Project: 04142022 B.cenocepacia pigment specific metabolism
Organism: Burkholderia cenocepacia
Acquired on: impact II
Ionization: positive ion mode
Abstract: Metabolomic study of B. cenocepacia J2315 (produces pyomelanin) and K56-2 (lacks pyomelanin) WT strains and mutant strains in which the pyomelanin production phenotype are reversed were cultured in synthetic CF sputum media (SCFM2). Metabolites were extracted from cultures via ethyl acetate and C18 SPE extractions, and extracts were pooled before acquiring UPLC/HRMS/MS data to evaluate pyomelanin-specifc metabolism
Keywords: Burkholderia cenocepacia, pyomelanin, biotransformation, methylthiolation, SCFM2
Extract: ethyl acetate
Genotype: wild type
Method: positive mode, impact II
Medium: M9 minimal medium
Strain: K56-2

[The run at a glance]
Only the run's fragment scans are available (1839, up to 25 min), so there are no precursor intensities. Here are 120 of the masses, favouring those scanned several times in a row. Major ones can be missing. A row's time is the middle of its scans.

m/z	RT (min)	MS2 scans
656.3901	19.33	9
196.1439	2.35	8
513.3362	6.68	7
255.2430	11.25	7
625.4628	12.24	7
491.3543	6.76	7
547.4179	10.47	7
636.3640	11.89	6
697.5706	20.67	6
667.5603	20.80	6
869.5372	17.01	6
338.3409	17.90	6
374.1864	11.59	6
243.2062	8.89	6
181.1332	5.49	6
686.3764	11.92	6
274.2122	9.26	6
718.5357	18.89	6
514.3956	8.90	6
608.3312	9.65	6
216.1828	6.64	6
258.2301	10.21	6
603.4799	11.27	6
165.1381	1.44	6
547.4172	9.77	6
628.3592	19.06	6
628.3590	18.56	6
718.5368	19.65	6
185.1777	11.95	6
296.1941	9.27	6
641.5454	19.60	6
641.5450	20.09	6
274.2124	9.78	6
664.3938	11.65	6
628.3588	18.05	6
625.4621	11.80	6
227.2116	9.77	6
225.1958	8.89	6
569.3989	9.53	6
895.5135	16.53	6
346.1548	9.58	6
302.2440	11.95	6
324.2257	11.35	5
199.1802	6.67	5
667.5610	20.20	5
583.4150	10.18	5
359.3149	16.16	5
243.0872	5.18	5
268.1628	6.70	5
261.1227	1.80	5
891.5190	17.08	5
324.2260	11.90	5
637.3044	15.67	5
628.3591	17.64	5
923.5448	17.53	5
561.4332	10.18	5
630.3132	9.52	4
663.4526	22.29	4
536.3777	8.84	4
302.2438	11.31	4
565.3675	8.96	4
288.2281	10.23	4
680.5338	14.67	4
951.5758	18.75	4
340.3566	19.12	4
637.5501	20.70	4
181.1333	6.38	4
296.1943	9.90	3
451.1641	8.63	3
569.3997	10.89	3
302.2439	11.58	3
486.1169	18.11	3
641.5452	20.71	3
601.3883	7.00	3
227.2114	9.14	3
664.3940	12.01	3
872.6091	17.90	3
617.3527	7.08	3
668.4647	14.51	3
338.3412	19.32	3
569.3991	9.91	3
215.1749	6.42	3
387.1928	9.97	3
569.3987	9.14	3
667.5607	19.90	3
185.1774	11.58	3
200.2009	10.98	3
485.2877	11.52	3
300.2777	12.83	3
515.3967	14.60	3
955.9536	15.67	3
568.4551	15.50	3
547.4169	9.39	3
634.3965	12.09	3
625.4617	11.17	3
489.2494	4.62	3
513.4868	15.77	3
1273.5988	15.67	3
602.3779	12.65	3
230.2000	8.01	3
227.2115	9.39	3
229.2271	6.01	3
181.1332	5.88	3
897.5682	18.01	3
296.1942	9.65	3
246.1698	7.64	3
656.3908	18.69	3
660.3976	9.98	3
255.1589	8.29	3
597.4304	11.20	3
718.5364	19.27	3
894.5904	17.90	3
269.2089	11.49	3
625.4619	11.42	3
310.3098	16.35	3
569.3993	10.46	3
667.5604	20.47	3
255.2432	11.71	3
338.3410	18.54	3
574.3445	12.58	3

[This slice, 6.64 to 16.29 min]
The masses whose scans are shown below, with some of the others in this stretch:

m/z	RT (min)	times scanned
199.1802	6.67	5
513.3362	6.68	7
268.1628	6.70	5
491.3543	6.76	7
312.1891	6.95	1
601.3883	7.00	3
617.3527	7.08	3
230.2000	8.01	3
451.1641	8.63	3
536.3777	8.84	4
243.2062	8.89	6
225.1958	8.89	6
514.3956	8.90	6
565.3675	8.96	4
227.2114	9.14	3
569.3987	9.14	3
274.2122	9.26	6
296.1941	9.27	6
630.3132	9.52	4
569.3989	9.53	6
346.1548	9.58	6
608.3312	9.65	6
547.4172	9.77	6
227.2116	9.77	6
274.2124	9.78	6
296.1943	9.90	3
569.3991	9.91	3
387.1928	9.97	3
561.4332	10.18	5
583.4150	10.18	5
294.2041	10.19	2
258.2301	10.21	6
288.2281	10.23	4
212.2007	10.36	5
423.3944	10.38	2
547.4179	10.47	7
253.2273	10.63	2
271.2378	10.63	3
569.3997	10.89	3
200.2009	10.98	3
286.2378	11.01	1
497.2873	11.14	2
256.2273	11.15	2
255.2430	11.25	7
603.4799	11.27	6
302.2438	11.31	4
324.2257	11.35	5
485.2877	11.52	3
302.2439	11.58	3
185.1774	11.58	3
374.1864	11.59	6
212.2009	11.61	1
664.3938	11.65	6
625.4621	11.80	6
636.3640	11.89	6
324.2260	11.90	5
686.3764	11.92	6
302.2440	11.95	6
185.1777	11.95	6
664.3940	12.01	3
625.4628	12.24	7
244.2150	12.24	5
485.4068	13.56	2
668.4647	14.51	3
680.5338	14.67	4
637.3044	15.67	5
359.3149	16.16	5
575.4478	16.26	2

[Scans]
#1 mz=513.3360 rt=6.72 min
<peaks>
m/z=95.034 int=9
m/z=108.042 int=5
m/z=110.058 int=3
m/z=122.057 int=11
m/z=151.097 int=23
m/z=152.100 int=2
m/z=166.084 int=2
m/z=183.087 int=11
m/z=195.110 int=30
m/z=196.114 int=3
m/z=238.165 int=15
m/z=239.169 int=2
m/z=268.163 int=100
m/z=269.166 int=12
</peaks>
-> Ion C22H46N6NaO6+, likely [2M+Na]+ of C11H23N3O3; structure open. This ion alone may not settle the call.
Peaks: 268.163 = C11H23N3NaO3+ | 195.110 = C8H16N2NaO2+ | 151.097 = C6H15O4+ | 122.057 = C5H9NNaO+ | 108.042 = C4H7NNaO+ | 95.034 = C2H7O4+

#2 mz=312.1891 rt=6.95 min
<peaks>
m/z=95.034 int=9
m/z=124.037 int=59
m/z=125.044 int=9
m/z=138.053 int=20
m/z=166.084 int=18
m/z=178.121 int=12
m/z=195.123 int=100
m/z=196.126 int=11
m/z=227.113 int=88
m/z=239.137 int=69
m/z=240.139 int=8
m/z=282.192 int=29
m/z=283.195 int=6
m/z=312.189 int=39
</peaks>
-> Ion C13H27N3NaO4+, likely [M+Na]+ of C13H27N3O4; structure open. This ion alone may not settle the call.
Peaks: 312.189 = precursor | 239.137 = C10H20N2NaO3+ (loss of C3H7NO) | 166.084 = C7H13NNaO2+ | 138.053 = C5H9NNaO2+ | 124.037 = C4H7NNaO2+ | 95.034 = C2H7O4+

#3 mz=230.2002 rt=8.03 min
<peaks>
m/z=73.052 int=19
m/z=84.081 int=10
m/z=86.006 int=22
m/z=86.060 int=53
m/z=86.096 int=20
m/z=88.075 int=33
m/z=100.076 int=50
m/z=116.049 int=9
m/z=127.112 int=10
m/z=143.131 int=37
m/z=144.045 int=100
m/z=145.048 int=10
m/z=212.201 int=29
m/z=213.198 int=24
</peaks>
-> No confident formula. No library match.

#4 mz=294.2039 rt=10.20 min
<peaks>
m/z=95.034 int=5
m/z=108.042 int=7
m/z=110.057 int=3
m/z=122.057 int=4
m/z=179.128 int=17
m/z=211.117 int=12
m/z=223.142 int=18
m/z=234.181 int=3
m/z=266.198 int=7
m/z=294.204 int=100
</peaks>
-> Ion C15H29NNaO3+, likely [M+Na]+ of C15H29NO3; structure open. Likely class: Fatty Acyls. This ion alone may not settle the call.
Peaks: 294.204 = precursor | 234.181 = C13H25NNaO+ (loss of C2H4O2) | 122.057 = C5H9NNaO+ | 110.057 = C4H9NNaO+ | 108.042 = C4H7NNaO+

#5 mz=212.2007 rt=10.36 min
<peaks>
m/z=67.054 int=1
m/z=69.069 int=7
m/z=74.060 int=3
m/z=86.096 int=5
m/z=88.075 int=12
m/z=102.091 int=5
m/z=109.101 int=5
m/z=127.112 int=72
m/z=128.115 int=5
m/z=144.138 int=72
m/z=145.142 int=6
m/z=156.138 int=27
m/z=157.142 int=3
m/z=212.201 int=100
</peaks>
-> Composition C13H26NO+; not identified further.
Peaks: 212.201 = precursor | 156.138 = C9H18NO+ (loss of C4H8) | 144.138 = C8H18NO+ (loss of C5H8) | 127.112 = C8H15O+ (loss of C5H11N) | 109.101 = C8H13+ | 102.091 = C5H12NO+ | 88.075 = C4H10NO+ | 86.096 = C5H12N+ | 69.069 = C5H9+

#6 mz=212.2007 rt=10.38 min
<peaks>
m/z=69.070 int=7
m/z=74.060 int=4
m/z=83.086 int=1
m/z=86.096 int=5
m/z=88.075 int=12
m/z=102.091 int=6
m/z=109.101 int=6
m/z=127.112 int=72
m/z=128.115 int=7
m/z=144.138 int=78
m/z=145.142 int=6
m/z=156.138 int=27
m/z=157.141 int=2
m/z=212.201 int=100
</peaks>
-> Composition C13H26NO+; not identified further.
Peaks: 212.201 = precursor | 156.138 = C9H18NO+ (loss of C4H8) | 144.138 = C8H18NO+ (loss of C5H8) | 127.112 = C8H15O+ (loss of C5H11N) | 109.101 = C8H13+ | 102.091 = C5H12NO+ | 88.075 = C4H10NO+ | 86.096 = C5H12N+ | 74.060 = C3H8NO+ | 69.070 = C5H9+

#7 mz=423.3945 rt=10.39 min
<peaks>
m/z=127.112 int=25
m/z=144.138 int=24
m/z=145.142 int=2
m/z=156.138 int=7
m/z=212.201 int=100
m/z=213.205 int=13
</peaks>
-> Composition C26H51N2O2+; not identified further.
Peaks: 212.201 = C13H26NO+ | 156.138 = C9H18NO+ | 144.138 = C8H18NO+ | 127.112 = C8H15O+

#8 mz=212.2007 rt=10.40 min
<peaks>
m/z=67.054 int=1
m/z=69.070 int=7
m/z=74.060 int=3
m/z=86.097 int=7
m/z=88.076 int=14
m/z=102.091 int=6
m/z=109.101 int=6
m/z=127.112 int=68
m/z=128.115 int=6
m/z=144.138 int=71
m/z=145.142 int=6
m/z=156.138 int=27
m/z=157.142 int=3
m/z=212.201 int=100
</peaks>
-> Composition C13H26NO+; not identified further.
Peaks: 212.201 = precursor | 156.138 = C9H18NO+ (loss of C4H8) | 144.138 = C8H18NO+ (loss of C5H8) | 127.112 = C8H15O+ (loss of C5H11N) | 109.101 = C8H13+ | 102.091 = C5H12NO+ | 88.076 = C4H10NO+ | 86.097 = C5H12N+ | 69.070 = C5H9+

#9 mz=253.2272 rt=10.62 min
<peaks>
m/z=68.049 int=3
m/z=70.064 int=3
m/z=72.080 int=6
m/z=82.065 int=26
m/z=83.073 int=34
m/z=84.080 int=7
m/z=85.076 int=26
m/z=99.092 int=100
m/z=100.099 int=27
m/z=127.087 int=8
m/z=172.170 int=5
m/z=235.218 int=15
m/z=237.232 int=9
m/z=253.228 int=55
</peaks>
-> Best ion formula, uncertain: C15H29N2O+.
Peaks: 253.228 = precursor | 172.170 = C10H22NO+ (loss of C5H7N) | 127.087 = C6H11N2O+ | 99.092 = C5H11N2+ | 85.076 = C4H9N2+ | 82.065 = C5H8N+ | 72.080 = C4H10N+

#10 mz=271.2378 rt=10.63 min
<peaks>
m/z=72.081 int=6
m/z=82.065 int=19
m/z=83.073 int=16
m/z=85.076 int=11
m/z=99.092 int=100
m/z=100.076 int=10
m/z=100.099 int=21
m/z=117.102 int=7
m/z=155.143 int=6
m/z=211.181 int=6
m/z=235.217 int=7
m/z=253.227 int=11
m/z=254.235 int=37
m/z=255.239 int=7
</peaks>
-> Best ion formula, uncertain: C15H31N2O2+.
Peaks: 253.227 = C15H29N2O+ (loss of H2O) | 235.217 = C15H27N2+ (loss of 2 H2O) | 211.181 = C12H23N2O+ (loss of C3H8O) | 155.143 = C10H19O+ | 117.102 = C5H13N2O+ | 100.076 = C5H10NO+ | 99.092 = C5H11N2+ | 85.076 = C4H9N2+ | 82.065 = C5H8N+ | 72.081 = C4H10N+

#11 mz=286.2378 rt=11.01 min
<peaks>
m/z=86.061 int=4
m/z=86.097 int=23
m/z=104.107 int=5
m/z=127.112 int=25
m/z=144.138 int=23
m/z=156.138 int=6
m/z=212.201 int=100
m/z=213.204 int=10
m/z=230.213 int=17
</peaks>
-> Best ion formula, uncertain: C16H32NO3+.
Peaks: 212.201 = C13H26NO+ (loss of C3H6O2) | 156.138 = C9H18NO+ | 144.138 = C8H18NO+ | 127.112 = C8H15O+ | 104.107 = C5H14NO+ | 86.097 = C5H12N+ | 86.061 = C4H8NO+

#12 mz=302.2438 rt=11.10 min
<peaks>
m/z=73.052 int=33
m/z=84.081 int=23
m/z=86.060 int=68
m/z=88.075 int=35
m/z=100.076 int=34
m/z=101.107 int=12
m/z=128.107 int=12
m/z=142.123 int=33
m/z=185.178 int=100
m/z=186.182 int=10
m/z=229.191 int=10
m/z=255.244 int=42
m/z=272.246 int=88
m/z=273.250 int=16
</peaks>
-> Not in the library, but it fragments like Fragin (CCCCCCCC(=O)NCC(C(C)C)[N+]([O-])=NO) offset by +28.0313 = +C2H4. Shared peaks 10, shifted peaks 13. That gives C15H31N3O3 ([M+H]+). Reads as C2H4 more (chain two carbons longer, or two methyls).
Peaks: 229.191 = C12H25N2O2+ (loss of C3H7NO) | 142.123 = C8H16NO+ | 128.107 = C7H14NO+ | 101.107 = C5H13N2+ | 100.076 = C5H10NO+ | 88.075 = C4H10NO+ | 86.060 = C4H8NO+ | 84.081 = C5H10N+

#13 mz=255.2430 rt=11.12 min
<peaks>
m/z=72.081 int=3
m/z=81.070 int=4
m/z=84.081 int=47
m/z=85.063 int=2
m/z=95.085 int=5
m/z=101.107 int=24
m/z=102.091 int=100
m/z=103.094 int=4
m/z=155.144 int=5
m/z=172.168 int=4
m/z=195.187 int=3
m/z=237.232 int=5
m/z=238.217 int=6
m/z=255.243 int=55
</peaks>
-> Composition C15H31N2O+; not identified further.
Peaks: 255.243 = precursor | 238.217 = C15H28NO+ (loss of NH3) | 237.232 = C15H29N2+ (loss of H2O) | 172.168 = C10H22NO+ (loss of C5H9N) | 155.144 = C10H19O+ | 102.091 = C5H12NO+ | 101.107 = C5H13N2+ | 95.085 = C7H11+ | 84.081 = C5H10N+

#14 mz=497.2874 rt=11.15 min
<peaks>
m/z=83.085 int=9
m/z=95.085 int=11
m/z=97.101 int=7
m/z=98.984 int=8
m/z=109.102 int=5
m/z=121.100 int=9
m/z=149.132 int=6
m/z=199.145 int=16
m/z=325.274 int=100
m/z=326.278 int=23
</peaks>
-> Ion C23H46O9P+, likely [M+H]+ of C23H45O9P; structure open. Likely class: Glycerophospholipids.
Peaks: 325.274 = C20H37O3+ | 149.132 = C11H17+ | 121.100 = C9H13+ | 109.102 = C8H13+ | 98.984 = H4O4P+ | 97.101 = C7H13+ | 95.085 = C7H11+ | 83.085 = C6H11+

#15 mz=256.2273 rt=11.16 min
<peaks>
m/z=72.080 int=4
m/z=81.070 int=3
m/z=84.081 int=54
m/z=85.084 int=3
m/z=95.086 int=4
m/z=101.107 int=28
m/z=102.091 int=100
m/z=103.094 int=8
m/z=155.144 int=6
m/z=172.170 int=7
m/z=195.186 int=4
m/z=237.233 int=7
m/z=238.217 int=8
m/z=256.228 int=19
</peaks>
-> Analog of GABA-C10:0 (CCCCCCCCCC(=O)NCCCC(=O)O); mass difference -1.9793, +CH2 -O. 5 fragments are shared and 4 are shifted. Ion C15H30NO2+, neutral C15H29NO2. The link is tentative.
Peaks: 256.228 = precursor | 155.144 = C10H19O+ | 102.091 = C5H12NO+ | 95.086 = C7H11+ | 84.081 = C5H10N+ | 81.070 = C6H9+

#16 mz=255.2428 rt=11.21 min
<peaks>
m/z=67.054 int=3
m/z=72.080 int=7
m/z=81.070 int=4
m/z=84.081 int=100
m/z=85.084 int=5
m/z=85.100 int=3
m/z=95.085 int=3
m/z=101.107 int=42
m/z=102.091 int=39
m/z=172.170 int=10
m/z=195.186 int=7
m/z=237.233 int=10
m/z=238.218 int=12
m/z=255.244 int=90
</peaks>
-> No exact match. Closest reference: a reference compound, CCCCCCCCCC(=O)NCCCCCN ([M+H]+ 257.2587), shifted by -2.0157 (-H2). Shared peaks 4, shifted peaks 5. Ion C15H31N2O+, neutral C15H30N2O. Treat the relationship as a lead only.
Peaks: 255.244 = precursor | 172.170 = C10H22NO+ (loss of C5H9N) | 101.107 = C5H13N2+ | 95.085 = C7H11+ | 85.100 = C6H13+ | 84.081 = C5H10N+ | 81.070 = C6H9+ | 67.054 = C5H7+

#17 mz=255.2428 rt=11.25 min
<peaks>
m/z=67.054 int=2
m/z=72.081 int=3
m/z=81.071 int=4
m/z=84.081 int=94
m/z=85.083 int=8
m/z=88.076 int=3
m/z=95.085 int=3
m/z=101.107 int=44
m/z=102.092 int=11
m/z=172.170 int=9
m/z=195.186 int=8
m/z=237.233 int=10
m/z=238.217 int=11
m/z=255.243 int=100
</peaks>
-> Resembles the [M+H]+ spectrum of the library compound (CCCCCCCCCC(=O)NCCCCCN, m/z 257.2587); the precursor differs by -H2. 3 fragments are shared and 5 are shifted. Formula C15H30N2O, [M+H]+. Treat the relationship as a lead only.
Peaks: 255.243 = precursor | 238.217 = C15H28NO+ (loss of NH3) | 172.170 = C10H22NO+ (loss of C5H9N) | 101.107 = C5H13N2+ | 95.085 = C7H11+ | 84.081 = C5H10N+ | 81.071 = C6H9+ | 67.054 = C5H7+

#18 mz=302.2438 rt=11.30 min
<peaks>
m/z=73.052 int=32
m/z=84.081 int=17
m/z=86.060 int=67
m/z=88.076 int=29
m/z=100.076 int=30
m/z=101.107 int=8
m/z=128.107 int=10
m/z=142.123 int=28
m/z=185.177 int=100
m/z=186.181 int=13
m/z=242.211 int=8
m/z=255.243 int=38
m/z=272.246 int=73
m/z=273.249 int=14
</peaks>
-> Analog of Fragin (CCCCCCCC(=O)NCC(C(C)C)[N+]([O-])=NO); mass difference +28.0313, +C2H4. 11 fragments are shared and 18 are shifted. Likely C15H31N3O3, observed as [M+H]+. Probably C2H4 more (chain two carbons longer, or two methyls); the site is not known.
Peaks: 242.211 = C14H28NO2+ (loss of CH4N2O) | 142.123 = C8H16NO+ | 128.107 = C7H14NO+ | 101.107 = C5H13N2+ | 100.076 = C5H10NO+ | 88.076 = C4H10NO+ | 86.060 = C4H8NO+ | 84.081 = C5H10N+

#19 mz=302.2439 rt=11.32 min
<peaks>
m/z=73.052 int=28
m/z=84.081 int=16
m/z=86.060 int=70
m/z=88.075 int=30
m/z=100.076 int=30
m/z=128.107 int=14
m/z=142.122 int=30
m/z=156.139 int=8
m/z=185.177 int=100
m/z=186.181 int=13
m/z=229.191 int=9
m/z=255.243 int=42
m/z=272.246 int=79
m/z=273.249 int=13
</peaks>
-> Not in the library, but it fragments like Fragin (CCCCCCCC(=O)NCC(C(C)C)[N+]([O-])=NO) offset by +28.0313 = +C2H4. (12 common, 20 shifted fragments) Formula C15H31N3O3, [M+H]+. Suggests C2H4 more (chain two carbons longer, or two methyls).
Peaks: 229.191 = C12H25N2O2+ (loss of C3H7NO) | 156.139 = C9H18NO+ | 142.122 = C8H16NO+ | 128.107 = C7H14NO+ | 100.076 = C5H10NO+ | 88.075 = C4H10NO+ | 86.060 = C4H8NO+ | 84.081 = C5H10N+

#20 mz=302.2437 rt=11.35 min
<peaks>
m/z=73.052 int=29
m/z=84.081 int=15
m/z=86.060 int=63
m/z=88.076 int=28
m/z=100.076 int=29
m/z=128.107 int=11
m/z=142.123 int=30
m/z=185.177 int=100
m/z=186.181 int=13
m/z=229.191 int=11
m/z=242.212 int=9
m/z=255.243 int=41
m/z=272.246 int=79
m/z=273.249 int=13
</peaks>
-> Level 3: related to the [M+H]+ ion of Fragin, CCCCCCCC(=O)NCC(C(C)C)[N+]([O-])=NO, with +C2H4 (+28.0313 Da). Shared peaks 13, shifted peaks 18. Likely C15H31N3O3, observed as [M+H]+. Probably C2H4 more (chain two carbons longer, or two methyls); the site is not known.
Peaks: 242.212 = C14H28NO2+ (loss of CH4N2O) | 229.191 = C12H25N2O2+ (loss of C3H7NO) | 142.123 = C8H16NO+ | 128.107 = C7H14NO+ | 100.076 = C5H10NO+ | 88.076 = C4H10NO+ | 86.060 = C4H8NO+ | 84.081 = C5H10N+

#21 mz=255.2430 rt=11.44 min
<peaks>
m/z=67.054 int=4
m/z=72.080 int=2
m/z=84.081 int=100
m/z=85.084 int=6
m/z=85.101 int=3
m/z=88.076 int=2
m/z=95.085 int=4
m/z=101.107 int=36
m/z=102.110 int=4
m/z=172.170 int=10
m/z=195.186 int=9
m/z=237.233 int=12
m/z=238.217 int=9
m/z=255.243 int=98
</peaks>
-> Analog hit: a known compound | CCCCCCCCCC(=O)NCCCCCN | [M+H]+ | delta -2.0157 | -H2. 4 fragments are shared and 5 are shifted. Likely C15H30N2O, observed as [M+H]+. Likely change: two fewer hydrogens (one more ring or double bond). The formula is firmer than the structure.
Peaks: 255.243 = precursor | 238.217 = C15H28NO+ (loss of NH3) | 172.170 = C10H22NO+ (loss of C5H9N) | 101.107 = C5H13N2+ | 95.085 = C7H11+ | 85.101 = C6H13+ | 84.081 = C5H10N+ | 67.054 = C5H7+

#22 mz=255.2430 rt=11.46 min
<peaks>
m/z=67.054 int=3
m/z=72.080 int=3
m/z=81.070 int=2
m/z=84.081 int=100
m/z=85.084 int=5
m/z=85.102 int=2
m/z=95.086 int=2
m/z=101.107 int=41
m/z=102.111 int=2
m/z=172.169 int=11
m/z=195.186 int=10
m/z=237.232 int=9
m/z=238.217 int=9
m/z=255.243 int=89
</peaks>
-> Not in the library, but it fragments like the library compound (CCCCCCCCCC(=O)NCCCCCN) offset by -2.0157 = -H2. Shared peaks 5, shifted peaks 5. Ion C15H31N2O+, neutral C15H30N2O. Likely change: two fewer hydrogens (one more ring or double bond). The scaffold is a hypothesis.
Peaks: 255.243 = precursor | 238.217 = C15H28NO+ (loss of NH3) | 172.169 = C10H22NO+ (loss of C5H9N) | 101.107 = C5H13N2+ | 95.086 = C7H11+ | 85.102 = C6H13+ | 84.081 = C5H10N+ | 81.070 = C6H9+ | 67.054 = C5H7+

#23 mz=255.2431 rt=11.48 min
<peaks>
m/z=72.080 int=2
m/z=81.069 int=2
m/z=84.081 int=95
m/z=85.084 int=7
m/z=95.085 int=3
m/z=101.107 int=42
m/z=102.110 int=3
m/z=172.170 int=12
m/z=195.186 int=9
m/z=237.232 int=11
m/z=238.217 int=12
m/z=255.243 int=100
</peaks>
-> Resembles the [M+H]+ spectrum of a known compound (CCCCCCCCCC(=O)NCCCCCN, m/z 257.2587); the precursor differs by -H2. (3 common, 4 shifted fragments) Likely C15H30N2O, observed as [M+H]+. Probably two fewer hydrogens (one more ring or double bond); the site is not known. Treat the relationship as a lead only.
Peaks: 255.243 = precursor | 238.217 = C15H28NO+ (loss of NH3) | 172.170 = C10H22NO+ (loss of C5H9N) | 101.107 = C5H13N2+ | 95.085 = C7H11+ | 84.081 = C5H10N+ | 81.069 = C6H9+

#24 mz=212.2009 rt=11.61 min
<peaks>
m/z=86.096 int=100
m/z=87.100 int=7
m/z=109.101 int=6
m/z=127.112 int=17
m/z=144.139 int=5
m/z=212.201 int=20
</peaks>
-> Ion C13H26NO+, likely [M+H]+ of C13H25NO; structure open.
Ranked candidates for C13H25NO [M+H]+: 0.12 N-cyclopentyloctanamide, CCCCCCCC(=O)NC1CCCC1 | 0.88 other
Peaks: 212.201 = precursor | 127.112 = C8H15O+ (loss of C5H11N) | 109.101 = C8H13+ | 86.096 = C5H12N+

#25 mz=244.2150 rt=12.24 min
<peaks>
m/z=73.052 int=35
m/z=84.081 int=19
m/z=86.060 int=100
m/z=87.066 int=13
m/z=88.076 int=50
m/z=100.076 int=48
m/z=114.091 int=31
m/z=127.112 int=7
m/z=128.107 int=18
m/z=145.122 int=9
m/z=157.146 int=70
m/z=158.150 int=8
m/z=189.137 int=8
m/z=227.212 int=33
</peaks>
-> No confident formula. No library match.

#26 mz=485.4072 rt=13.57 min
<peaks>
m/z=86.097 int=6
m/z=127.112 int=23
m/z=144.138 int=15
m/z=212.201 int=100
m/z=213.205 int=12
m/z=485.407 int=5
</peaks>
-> Low-mass fragments fit 144.138 C8H18NO+, 127.112 C8H15O+. Tentative formulas, best first: C31H53N2O2+, score 0.24. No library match.

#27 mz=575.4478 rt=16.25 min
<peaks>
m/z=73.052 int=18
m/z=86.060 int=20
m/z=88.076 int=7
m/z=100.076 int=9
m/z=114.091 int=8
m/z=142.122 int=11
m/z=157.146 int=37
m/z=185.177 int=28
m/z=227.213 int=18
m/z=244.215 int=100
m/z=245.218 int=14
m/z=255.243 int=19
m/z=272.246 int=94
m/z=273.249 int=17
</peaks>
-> Low-mass fragments fit 100.076 C5H10NO+, 88.076 C4H10NO+, 86.060 C4H8NO+. No confident formula. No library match.

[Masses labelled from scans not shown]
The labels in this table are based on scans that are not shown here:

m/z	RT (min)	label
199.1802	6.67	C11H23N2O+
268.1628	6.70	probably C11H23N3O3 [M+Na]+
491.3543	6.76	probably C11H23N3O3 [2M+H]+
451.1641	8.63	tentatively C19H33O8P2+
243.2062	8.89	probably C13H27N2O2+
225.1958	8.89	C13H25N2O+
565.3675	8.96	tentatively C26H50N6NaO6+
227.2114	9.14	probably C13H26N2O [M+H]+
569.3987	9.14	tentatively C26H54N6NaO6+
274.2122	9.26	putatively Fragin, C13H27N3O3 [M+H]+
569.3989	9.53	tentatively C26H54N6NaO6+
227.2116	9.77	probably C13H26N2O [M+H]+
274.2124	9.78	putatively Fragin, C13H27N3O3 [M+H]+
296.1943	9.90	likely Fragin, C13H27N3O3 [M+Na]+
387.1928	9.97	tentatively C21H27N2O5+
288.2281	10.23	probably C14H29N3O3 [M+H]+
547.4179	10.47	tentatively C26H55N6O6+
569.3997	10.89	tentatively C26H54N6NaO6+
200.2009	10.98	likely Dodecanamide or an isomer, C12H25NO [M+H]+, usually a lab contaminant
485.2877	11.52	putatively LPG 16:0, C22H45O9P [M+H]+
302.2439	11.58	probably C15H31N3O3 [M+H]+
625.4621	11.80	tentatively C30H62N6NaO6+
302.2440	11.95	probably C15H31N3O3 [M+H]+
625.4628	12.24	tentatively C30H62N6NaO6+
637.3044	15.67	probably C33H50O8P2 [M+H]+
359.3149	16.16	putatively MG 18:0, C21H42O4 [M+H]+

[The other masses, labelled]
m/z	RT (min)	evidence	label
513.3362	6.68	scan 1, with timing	probably [2M+Na]+ of the molecule that gives 268.1628 (C11H23N3O3)
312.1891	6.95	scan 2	probably C13H27N3O4 [M+Na]+
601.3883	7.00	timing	probably [2M+Na]+ of the molecule that gives 312.1891 (C13H27N3O4)
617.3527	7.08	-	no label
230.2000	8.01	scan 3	no label
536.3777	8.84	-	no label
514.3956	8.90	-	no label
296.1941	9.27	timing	probably [M+Na]+ of the molecule that gives 274.2122 (putatively Fragin)
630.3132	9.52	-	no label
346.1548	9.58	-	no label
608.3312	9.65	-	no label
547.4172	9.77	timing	probably [2M+H]+ of the molecule that gives 274.2124 (putatively Fragin)
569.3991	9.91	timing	probably [2M+Na]+ of the molecule that gives 296.1943 (likely Fragin)
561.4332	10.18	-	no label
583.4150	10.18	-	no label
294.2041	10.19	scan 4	probably C15H29NO3 [M+Na]+
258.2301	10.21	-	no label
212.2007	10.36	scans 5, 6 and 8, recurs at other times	C13H26NO+ (perhaps background, or a peak's tail)
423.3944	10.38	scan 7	C26H51N2O2+
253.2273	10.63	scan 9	tentatively C15H29N2O+
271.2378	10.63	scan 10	tentatively C15H31N2O2+
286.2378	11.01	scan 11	tentatively C16H32NO3+
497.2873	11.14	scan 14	probably C23H45O9P [M+H]+
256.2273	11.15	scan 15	C15H30NO2+
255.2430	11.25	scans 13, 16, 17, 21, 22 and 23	probably C15H30N2O [M+H]+
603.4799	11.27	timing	probably [2M+H]+ of the molecule that gives 302.2438 (C15H31N3O3)
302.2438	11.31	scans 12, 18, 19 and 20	probably C15H31N3O3 [M+H]+
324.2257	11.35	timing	probably [M+Na]+ of the molecule that gives 302.2438 (C15H31N3O3)
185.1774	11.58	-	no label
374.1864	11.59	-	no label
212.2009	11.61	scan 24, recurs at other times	probably C13H25NO [M+H]+ (perhaps background, or a peak's tail)
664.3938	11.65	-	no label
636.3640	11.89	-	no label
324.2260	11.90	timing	probably [M+Na]+ of the molecule that gives 302.2440 (C15H31N3O3)
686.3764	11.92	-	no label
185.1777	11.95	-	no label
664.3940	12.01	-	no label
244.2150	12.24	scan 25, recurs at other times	no label (perhaps background, or a peak's tail)
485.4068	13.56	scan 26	no label
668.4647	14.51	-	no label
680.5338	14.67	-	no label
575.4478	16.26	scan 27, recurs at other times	no label (perhaps background, or a peak's tail)

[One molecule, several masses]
- At 6.70 min, 2 masses probably come from one molecule, C11H23N3O3: 268.1628 [M+Na]+ and 513.3362 [2M+Na]+.
- At 6.95 min, 2 masses probably come from one molecule, C13H27N3O4: 312.1891 [M+Na]+ and 601.3883 [2M+Na]+.
- At 9.26 min, 2 masses probably come from one molecule, putatively Fragin (C13H27N3O3): 274.2122 [M+H]+ and 296.1941 [M+Na]+.
- At 9.78 min, 2 masses probably come from one molecule, putatively Fragin (C13H27N3O3): 274.2124 [M+H]+ and 547.4172 [2M+H]+.
- At 9.90 min, 2 masses probably come from one molecule, likely Fragin (C13H27N3O3): 296.1943 [M+Na]+ and 569.3991 [2M+Na]+.
- At 11.31 min, 3 masses probably come from one molecule, C15H31N3O3: 302.2438 [M+H]+, 324.2257 [M+Na]+ and 603.4799 [2M+H]+.
- At 11.95 min, 2 masses probably come from one molecule, C15H31N3O3: 302.2440 [M+H]+ and 324.2260 [M+Na]+.